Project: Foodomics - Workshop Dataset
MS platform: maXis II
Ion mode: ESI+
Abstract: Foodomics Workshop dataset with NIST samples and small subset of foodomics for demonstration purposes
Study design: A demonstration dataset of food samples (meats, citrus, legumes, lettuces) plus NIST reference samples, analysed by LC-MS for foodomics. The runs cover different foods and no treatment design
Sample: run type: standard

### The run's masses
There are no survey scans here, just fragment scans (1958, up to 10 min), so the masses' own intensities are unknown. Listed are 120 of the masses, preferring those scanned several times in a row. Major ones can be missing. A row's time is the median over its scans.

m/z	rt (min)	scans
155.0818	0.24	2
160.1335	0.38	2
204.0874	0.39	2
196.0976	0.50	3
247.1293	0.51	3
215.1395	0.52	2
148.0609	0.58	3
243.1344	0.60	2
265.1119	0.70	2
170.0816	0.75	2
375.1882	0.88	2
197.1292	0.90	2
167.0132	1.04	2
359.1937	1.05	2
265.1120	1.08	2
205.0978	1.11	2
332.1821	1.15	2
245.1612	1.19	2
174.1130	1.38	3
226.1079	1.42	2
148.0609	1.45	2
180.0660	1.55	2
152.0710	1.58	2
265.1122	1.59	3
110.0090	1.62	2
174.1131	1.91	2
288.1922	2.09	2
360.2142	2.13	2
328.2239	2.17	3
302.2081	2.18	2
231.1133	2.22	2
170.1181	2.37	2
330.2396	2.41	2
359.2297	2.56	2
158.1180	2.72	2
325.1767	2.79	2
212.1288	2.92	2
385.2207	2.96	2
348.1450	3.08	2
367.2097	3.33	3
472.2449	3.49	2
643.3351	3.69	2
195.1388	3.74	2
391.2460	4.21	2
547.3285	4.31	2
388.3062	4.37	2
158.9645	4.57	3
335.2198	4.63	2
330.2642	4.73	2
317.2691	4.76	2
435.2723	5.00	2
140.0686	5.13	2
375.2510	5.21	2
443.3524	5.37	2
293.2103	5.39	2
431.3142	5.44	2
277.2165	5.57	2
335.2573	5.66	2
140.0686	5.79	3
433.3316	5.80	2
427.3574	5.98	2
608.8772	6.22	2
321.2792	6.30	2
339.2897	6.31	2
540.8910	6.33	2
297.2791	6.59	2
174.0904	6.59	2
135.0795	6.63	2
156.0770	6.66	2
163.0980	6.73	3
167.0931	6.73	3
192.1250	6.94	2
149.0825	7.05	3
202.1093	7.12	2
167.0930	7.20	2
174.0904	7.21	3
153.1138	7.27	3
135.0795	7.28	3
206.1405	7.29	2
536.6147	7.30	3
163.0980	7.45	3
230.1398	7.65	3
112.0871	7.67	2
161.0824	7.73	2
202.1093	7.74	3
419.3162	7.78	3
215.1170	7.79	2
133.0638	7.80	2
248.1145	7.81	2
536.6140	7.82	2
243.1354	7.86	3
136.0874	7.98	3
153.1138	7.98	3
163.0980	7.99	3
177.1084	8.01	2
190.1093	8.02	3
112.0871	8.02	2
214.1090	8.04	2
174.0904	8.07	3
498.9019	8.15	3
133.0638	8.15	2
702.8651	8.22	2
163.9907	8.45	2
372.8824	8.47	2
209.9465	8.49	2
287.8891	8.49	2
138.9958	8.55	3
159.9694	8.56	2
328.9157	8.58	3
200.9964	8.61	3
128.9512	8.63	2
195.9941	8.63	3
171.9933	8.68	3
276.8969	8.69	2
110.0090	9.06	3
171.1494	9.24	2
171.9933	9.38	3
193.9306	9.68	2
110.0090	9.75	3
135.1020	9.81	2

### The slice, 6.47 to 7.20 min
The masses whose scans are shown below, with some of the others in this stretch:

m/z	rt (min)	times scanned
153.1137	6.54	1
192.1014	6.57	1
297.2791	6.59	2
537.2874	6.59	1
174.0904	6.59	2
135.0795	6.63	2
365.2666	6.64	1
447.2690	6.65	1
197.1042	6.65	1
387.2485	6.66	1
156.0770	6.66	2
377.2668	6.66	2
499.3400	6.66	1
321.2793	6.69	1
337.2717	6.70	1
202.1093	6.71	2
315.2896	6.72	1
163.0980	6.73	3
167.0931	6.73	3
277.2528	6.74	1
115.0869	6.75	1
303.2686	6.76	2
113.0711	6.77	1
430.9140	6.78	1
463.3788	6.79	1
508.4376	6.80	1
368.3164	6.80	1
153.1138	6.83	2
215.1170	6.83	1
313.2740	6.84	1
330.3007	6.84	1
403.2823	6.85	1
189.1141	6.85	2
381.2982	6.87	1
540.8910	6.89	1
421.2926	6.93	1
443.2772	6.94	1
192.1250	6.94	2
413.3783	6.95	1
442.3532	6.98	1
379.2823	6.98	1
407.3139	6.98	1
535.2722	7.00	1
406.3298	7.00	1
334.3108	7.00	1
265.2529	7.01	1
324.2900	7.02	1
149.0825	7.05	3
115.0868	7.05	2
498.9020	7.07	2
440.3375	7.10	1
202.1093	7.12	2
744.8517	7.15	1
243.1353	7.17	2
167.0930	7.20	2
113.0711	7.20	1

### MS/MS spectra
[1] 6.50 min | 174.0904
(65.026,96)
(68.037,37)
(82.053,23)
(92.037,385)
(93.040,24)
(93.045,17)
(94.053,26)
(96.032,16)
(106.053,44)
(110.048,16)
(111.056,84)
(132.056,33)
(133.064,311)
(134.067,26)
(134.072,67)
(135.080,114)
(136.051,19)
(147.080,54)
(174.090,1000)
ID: Precursor loses HCN to 147.080. Low-mass fragments fit 134.072 C7H8N3+, 132.056 C7H6N3+.

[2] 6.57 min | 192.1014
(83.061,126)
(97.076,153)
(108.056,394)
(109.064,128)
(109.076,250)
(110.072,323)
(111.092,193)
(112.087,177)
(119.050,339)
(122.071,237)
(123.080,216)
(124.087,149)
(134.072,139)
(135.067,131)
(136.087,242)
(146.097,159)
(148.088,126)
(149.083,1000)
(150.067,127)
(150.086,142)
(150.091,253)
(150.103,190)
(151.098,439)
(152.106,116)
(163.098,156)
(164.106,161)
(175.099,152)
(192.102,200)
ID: Precursor loses CO to 164.106, C2H2O to 150.091, CH2O2 to 146.097. Low-mass fragments fit 163.098 C8H11N4+, 151.098 C7H11N4+, 150.103 C8H12N3+, 149.083 C7H9N4+, 148.088 C8H10N3+, 146.097 C10H12N+, 136.087 C7H10N3+, 135.067 C6H7N4+, 134.072 C7H8N3+, 124.087 C6H10N3+, 122.071 C6H8N3+, 112.087 C5H10N3+, 111.092 C6H11N2+, 97.076 C5H9N2+, 83.061 C4H7N2+.

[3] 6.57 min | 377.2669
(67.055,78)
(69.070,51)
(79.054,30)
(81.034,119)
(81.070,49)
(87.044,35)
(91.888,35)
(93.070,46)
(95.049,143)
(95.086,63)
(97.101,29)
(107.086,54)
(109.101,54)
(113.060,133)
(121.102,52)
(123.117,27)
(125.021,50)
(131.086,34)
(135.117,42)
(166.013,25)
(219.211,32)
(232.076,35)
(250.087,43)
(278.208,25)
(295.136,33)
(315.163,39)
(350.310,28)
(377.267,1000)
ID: Ion C21H38NaO4+, likely [M+Na]+ of C21H38O4; structure open.
Assigned peaks: 67.055 = C5H7+ | 69.070 = C5H9+ | 79.054 = C6H7+ | 81.034 = C5H5O+ | 81.070 = C6H9+ | 87.044 = C4H7O2+ | 93.070 = C7H9+ | 95.049 = C6H7O+ | 95.086 = C7H11+ | 97.101 = C7H13+ | 107.086 = C8H11+ | 109.101 = C8H13+ | 113.060 = C6H9O2+ | 121.102 = C9H13+ | 123.117 = C9H15+ | 125.021 = C4H6NaO3+ | 131.086 = C10H11+ | 135.117 = C10H15+ | 219.211 = C16H27+ (loss of C5H11NaO4) | 377.267 = C21H38NaO4+ (precursor)

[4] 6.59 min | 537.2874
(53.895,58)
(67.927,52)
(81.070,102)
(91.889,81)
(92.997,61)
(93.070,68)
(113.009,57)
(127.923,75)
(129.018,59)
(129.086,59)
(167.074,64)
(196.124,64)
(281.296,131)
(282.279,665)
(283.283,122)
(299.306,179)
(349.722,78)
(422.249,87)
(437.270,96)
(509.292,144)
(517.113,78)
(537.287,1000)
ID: Precursor loses CO to 509.292. Low-mass fragments fit 93.070 C7H9+, 81.070 C6H9+.

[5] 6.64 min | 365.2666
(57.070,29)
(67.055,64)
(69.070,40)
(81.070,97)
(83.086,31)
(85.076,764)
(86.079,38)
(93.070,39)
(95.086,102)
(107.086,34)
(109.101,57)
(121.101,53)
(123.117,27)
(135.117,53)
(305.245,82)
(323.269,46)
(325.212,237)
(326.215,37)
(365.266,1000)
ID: Ion formula C20H38NaO4+; adduct and structure open. Another ion of the same compound would help confirm this.

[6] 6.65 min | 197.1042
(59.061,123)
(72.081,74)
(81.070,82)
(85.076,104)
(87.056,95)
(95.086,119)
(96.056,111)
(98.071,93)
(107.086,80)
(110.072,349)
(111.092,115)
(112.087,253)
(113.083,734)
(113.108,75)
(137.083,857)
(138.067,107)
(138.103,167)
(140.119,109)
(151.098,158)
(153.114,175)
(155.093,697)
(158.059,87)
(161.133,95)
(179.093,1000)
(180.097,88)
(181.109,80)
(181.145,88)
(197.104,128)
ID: Ion C8H13N4O2+, likely [M+H]+ of C8H12N4O2; structure open.
Assigned peaks: 59.061 = C2H7N2+ (loss of C6H6N2O2) | 72.081 = C4H10N+ (loss of C4H3N3O2) | 81.070 = C6H9+ (loss of C2H4N4O2) | 85.076 = C4H9N2+ (loss of C4H4N2O2) | 87.056 = C3H7N2O+ (loss of C5H6N2O) | 96.056 = C4H6N3+ (loss of C4H7NO2) | 98.071 = C4H8N3+ (loss of C4H5NO2) | 110.072 = C5H8N3+ (loss of C3H5NO2) | 111.092 = C6H11N2+ (loss of C2H2N2O2) | 112.087 = C5H10N3+ (loss of C3H3NO2) | 113.083 = C4H9N4+ (loss of C4H4O2) | 113.108 = C6H13N2+ (loss of C2N2O2) | 137.083 = C6H9N4+ (loss of C2H4O2) | 138.067 = C6H8N3O+ (loss of C2H5NO) | 138.103 = C7H12N3+ (loss of CHNO2) | 151.098 = C7H11N4+ (loss of CH2O2) | 153.114 = C7H13N4+ (loss of CO2) | 155.093 = C6H11N4O+ (loss of C2H2O) | 179.093 = C8H11N4O+ (loss of H2O) | 197.104 = C8H13N4O2+ (precursor)

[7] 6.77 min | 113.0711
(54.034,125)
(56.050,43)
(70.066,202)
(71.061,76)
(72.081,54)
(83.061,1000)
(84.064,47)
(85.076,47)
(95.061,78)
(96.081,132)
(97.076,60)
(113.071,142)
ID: Ion C5H9N2O+, likely [M+H]+ of C5H8N2O; structure open.
Assigned peaks: 54.034 = C3H4N+ (loss of C2H5NO) | 56.050 = C3H6N+ (loss of C2H3NO) | 70.066 = C4H8N+ (loss of HNCO) | 71.061 = C3H7N2+ (loss of C2H2O) | 83.061 = C4H7N2+ (loss of CH2O) | 85.076 = C4H9N2+ (loss of CO) | 95.061 = C5H7N2+ (loss of H2O) | 113.071 = C5H9N2O+ (precursor)

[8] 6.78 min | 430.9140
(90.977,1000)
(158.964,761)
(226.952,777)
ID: Likely salt cluster ion.

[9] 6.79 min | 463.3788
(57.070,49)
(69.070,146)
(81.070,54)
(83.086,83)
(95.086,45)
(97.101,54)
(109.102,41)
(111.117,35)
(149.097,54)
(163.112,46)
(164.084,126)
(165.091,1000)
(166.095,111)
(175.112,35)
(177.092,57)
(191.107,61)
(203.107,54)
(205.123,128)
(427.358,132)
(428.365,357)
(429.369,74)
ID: [M+H]+ of C29H50O4; a weak lead is Cc1c(C)c2c(c(C)c1O)CCC(C)(CCCC(C)CCCC(C)(O)CCCC(C)(C)O)O2 or something close to it.
Structure candidates for C29H50O4 [M+H]+, most likely first: 15% Cc1c(C)c2c(c(C)c1O)CCC(C)(CCCC(C)CCCC(C)(O)CCCC(C)(C)O)O2 | 5% Cc1c(C)c2c(c(C)c1O)CCC(C)(CCCC(C)CC(O)CC(C)CCCC(C)(C)O)O2 | 80% something else
Assigned peaks: 57.070 = C4H9+ | 69.070 = C5H9+ | 81.070 = C6H9+ | 83.086 = C6H11+ | 95.086 = C7H11+ | 97.101 = C7H13+ | 109.102 = C8H13+ | 149.097 = C10H13O+ | 163.112 = C11H15O+ | 164.084 = C10H12O2+• | 165.091 = C10H13O2+ | 177.092 = C11H13O2+ | 191.107 = C12H15O2+ | 203.107 = C13H15O2+ | 205.123 = C13H17O2+ | 427.358 = C29H47O2+ (loss of 2 H2O) | 428.365 = C29H48O2+•

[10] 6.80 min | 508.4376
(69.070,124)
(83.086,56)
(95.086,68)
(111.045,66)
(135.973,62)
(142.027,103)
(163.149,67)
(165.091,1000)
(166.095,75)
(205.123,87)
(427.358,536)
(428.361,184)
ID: Tentative formulas, best first: C31H58NO4+ 0.70. Assuming C31H58NO4+: assigned ions: 427.358 C29H47O2+, 205.123 C13H17O2+, 165.091 C10H13O2+, 163.149 C12H19+, 111.045 C6H7O2+, 95.086 C7H11+, 83.086 C6H11+, 69.070 C5H9+.

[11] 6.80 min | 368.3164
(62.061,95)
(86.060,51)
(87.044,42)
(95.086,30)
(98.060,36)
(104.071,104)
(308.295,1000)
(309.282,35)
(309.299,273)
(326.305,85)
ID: [M+H]+ of C22H41NO3; a weak lead is 2-[[(Z)-octadec-9-enoyl]amino]ethyl acetate, CCCCCCCCC=CCCCCCCCC(=O)NCCOC(C)=O or something close to it.
Assigned peaks: 62.061 = C2H8NO+ | 86.060 = C4H8NO+ | 87.044 = C4H7O2+ | 104.071 = C4H10NO2+ | 308.295 = C20H38NO+ (loss of C2H4O2) | 326.305 = C20H40NO2+ (loss of C2H2O)

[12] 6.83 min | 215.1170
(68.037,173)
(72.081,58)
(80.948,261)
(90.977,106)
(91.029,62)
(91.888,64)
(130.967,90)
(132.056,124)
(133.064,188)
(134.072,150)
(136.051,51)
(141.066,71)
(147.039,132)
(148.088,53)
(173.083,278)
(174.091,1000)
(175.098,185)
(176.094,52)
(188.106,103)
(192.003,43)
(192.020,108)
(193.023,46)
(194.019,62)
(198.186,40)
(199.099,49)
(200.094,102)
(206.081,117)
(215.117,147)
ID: Precursor loses HCN to 188.106. Low-mass fragments fit 173.083 C9H9N4+, 148.088 C8H10N3+, 91.029 C5H3N2+, 72.081 C4H10N+.

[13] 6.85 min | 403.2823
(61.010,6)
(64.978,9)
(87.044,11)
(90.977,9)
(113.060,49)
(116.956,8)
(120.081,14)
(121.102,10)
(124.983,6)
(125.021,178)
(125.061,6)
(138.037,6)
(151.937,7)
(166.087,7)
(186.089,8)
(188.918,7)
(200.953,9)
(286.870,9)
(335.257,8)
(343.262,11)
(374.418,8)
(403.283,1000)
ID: Ion C23H40NaO4+, likely [M+Na]+ of C23H40O4; structure open. A better scan would help confirm this.
Structure candidates for C23H40O4 [M+Na]+, most likely first: 24% Persin, CCCCCC=CCC=CCCCCCCCC(=O)CC(O)COC(C)=O | 76% something else
Assigned peaks: 87.044 = C4H7O2+ | 113.060 = C6H9O2+ | 121.102 = C9H13+ | 125.021 = C4H6NaO3+ | 335.257 = C19H36NaO3+ (loss of C4H4O) | 343.262 = C21H36NaO2+ (loss of C2H4O2) | 403.283 = C23H40NaO4+ (precursor)

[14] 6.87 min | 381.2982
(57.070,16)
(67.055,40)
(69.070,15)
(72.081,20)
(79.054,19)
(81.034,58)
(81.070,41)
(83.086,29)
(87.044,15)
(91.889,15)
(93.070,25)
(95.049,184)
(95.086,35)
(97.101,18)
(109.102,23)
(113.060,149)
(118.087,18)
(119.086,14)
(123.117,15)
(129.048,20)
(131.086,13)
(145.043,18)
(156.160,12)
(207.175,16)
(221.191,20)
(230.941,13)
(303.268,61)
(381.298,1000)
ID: Low-mass fragments fit 131.086 C10H11+, 123.117 C9H15+, 119.086 C9H11+, 118.087 C5H12NO2+, 113.060 C6H9O2+, 109.102 C8H13+, 97.101 C7H13+, 95.086 C7H11+, 95.049 C6H7O+, 93.070 C7H9+, 87.044 C4H7O2+, 83.086 C6H11+, 81.070 C6H9+, 81.034 C5H5O+, 79.054 C6H7+, 72.081 C4H10N+, 69.070 C5H9+, 67.055 C5H7+, 57.070 C4H9+.

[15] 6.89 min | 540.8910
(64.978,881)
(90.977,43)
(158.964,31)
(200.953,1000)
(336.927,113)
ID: Likely inorganic or metal-containing ion.

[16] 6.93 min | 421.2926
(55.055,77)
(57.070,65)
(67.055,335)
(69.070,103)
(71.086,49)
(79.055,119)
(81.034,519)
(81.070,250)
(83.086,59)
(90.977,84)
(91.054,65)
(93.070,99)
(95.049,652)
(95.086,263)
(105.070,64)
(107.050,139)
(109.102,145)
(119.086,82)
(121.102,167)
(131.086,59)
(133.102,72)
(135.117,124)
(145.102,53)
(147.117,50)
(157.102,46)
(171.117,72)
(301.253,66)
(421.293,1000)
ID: Ion formula probably C23H42NaO5+.
Assigned peaks: 55.055 = C4H7+ | 57.070 = C4H9+ | 67.055 = C5H7+ | 69.070 = C5H9+ | 71.086 = C5H11+ | 79.055 = C6H7+ | 81.034 = C5H5O+ | 81.070 = C6H9+ | 83.086 = C6H11+ | 91.054 = C7H7+ | 93.070 = C7H9+ | 95.049 = C6H7O+ | 95.086 = C7H11+ | 105.070 = C8H9+ | 107.050 = C7H7O+ | 109.102 = C8H13+ | 119.086 = C9H11+ | 121.102 = C9H13+ | 131.086 = C10H11+ | 133.102 = C10H13+ | 135.117 = C10H15+ | 145.102 = C11H13+ | 147.117 = C11H15+ | 157.102 = C12H13+ | 171.117 = C13H15+ | 301.253 = C21H33O+ | 421.293 = C23H42NaO5+ (precursor)

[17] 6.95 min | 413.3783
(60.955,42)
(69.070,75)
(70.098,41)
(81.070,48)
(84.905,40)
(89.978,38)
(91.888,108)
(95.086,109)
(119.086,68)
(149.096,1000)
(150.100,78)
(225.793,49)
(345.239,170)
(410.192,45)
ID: Tentative formulas, best first: C29H49O+ 0.76. Assuming C29H49O+: fragment formulas: 149.096 C10H13O+, 119.086 C9H11+, 95.086 C7H11+, 81.070 C6H9+, 69.070 C5H9+.

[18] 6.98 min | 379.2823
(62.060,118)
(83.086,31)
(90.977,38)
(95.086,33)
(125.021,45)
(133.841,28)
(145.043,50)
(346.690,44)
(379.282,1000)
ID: Low-mass fragments fit 95.086 C7H11+, 83.086 C6H11+, 62.060 C2H8NO+.

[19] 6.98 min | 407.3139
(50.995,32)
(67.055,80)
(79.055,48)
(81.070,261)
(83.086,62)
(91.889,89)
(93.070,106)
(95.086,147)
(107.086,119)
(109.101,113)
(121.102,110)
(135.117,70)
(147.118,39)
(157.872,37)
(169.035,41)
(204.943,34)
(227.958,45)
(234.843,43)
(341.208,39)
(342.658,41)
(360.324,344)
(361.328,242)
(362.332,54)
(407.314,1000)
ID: Low-mass fragments fit 147.118 C11H15+, 135.117 C10H15+, 121.102 C9H13+, 109.101 C8H13+, 107.086 C8H11+, 95.086 C7H11+, 93.070 C7H9+, 83.086 C6H11+, 81.070 C6H9+, 79.055 C6H7+, 67.055 C5H7+.

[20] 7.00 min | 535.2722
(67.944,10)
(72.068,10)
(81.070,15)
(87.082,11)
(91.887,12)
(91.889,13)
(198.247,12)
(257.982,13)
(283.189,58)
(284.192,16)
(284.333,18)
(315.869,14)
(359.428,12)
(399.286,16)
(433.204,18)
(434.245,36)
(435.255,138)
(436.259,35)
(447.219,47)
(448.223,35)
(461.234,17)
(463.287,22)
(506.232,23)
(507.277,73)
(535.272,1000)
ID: Precursor loses CO to 507.277. Low-mass fragments fit 81.070 C6H9+.

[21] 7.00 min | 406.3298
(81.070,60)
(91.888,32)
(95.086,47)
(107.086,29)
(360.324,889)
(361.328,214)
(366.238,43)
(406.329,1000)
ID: Precursor loses CH2O2 to 360.324. Low-mass fragments fit 95.086 C7H11+, 81.070 C6H9+.

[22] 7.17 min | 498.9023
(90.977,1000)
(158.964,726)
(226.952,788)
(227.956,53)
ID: Likely salt cluster ion.

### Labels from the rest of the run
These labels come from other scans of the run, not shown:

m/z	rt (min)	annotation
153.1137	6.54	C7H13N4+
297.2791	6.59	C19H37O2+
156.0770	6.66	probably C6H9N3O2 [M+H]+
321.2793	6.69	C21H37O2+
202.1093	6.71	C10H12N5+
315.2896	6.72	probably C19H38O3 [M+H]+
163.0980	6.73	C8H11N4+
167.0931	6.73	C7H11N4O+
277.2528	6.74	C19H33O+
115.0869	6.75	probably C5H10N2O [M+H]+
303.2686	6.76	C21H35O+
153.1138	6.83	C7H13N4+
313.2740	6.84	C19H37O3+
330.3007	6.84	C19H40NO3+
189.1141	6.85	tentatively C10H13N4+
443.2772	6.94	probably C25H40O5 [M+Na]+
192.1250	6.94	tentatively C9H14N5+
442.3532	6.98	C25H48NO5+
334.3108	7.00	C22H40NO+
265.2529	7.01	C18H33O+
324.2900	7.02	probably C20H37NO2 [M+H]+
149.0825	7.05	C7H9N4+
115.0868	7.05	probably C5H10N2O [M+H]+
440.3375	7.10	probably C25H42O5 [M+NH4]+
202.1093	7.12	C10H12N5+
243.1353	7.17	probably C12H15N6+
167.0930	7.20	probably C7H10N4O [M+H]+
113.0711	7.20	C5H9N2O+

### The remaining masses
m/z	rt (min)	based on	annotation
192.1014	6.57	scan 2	not assigned
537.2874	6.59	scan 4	not assigned
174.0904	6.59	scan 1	not assigned
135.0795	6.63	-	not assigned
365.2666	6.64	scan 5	probably C20H38NaO4+
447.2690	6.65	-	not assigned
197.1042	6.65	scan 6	probably C8H12N4O2 [M+H]+
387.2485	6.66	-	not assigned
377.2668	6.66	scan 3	probably C21H38O4 [M+Na]+
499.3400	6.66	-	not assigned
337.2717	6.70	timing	probably [M+Na]+ of the molecule that gives 315.2896 (C19H38O3)
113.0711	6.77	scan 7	probably C5H8N2O [M+H]+
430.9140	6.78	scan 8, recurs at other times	probably a salt cluster ion (perhaps background, or a peak's tail)
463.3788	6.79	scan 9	tentatively Cc1c(C)c2c(c(C)c1O)CCC(C)(CCCC(C)CCCC(C)(O)CCCC(C)(C)O)O2 or an isomer, C29H50O4 [M+H]+
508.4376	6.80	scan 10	not assigned
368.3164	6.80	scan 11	tentatively 2-[[(Z)-octadec-9-enoyl]amino]ethyl acetate or an isomer, C22H41NO3 [M+H]+, usually a lab contaminant
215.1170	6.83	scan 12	not assigned
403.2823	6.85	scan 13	probably C23H40O4 [M+Na]+
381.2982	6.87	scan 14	not assigned
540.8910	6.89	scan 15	probably an inorganic or metal-containing ion
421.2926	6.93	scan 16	tentatively C23H42NaO5+
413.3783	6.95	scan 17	not assigned
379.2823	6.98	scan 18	not assigned
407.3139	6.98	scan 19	not assigned
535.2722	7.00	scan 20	not assigned
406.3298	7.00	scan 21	not assigned
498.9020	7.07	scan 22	probably a salt cluster ion
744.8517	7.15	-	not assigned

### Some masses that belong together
- At 6.72 min, 2 masses probably come from one molecule, C19H38O3: 315.2896 [M+H]+ and 337.2717 [M+Na]+.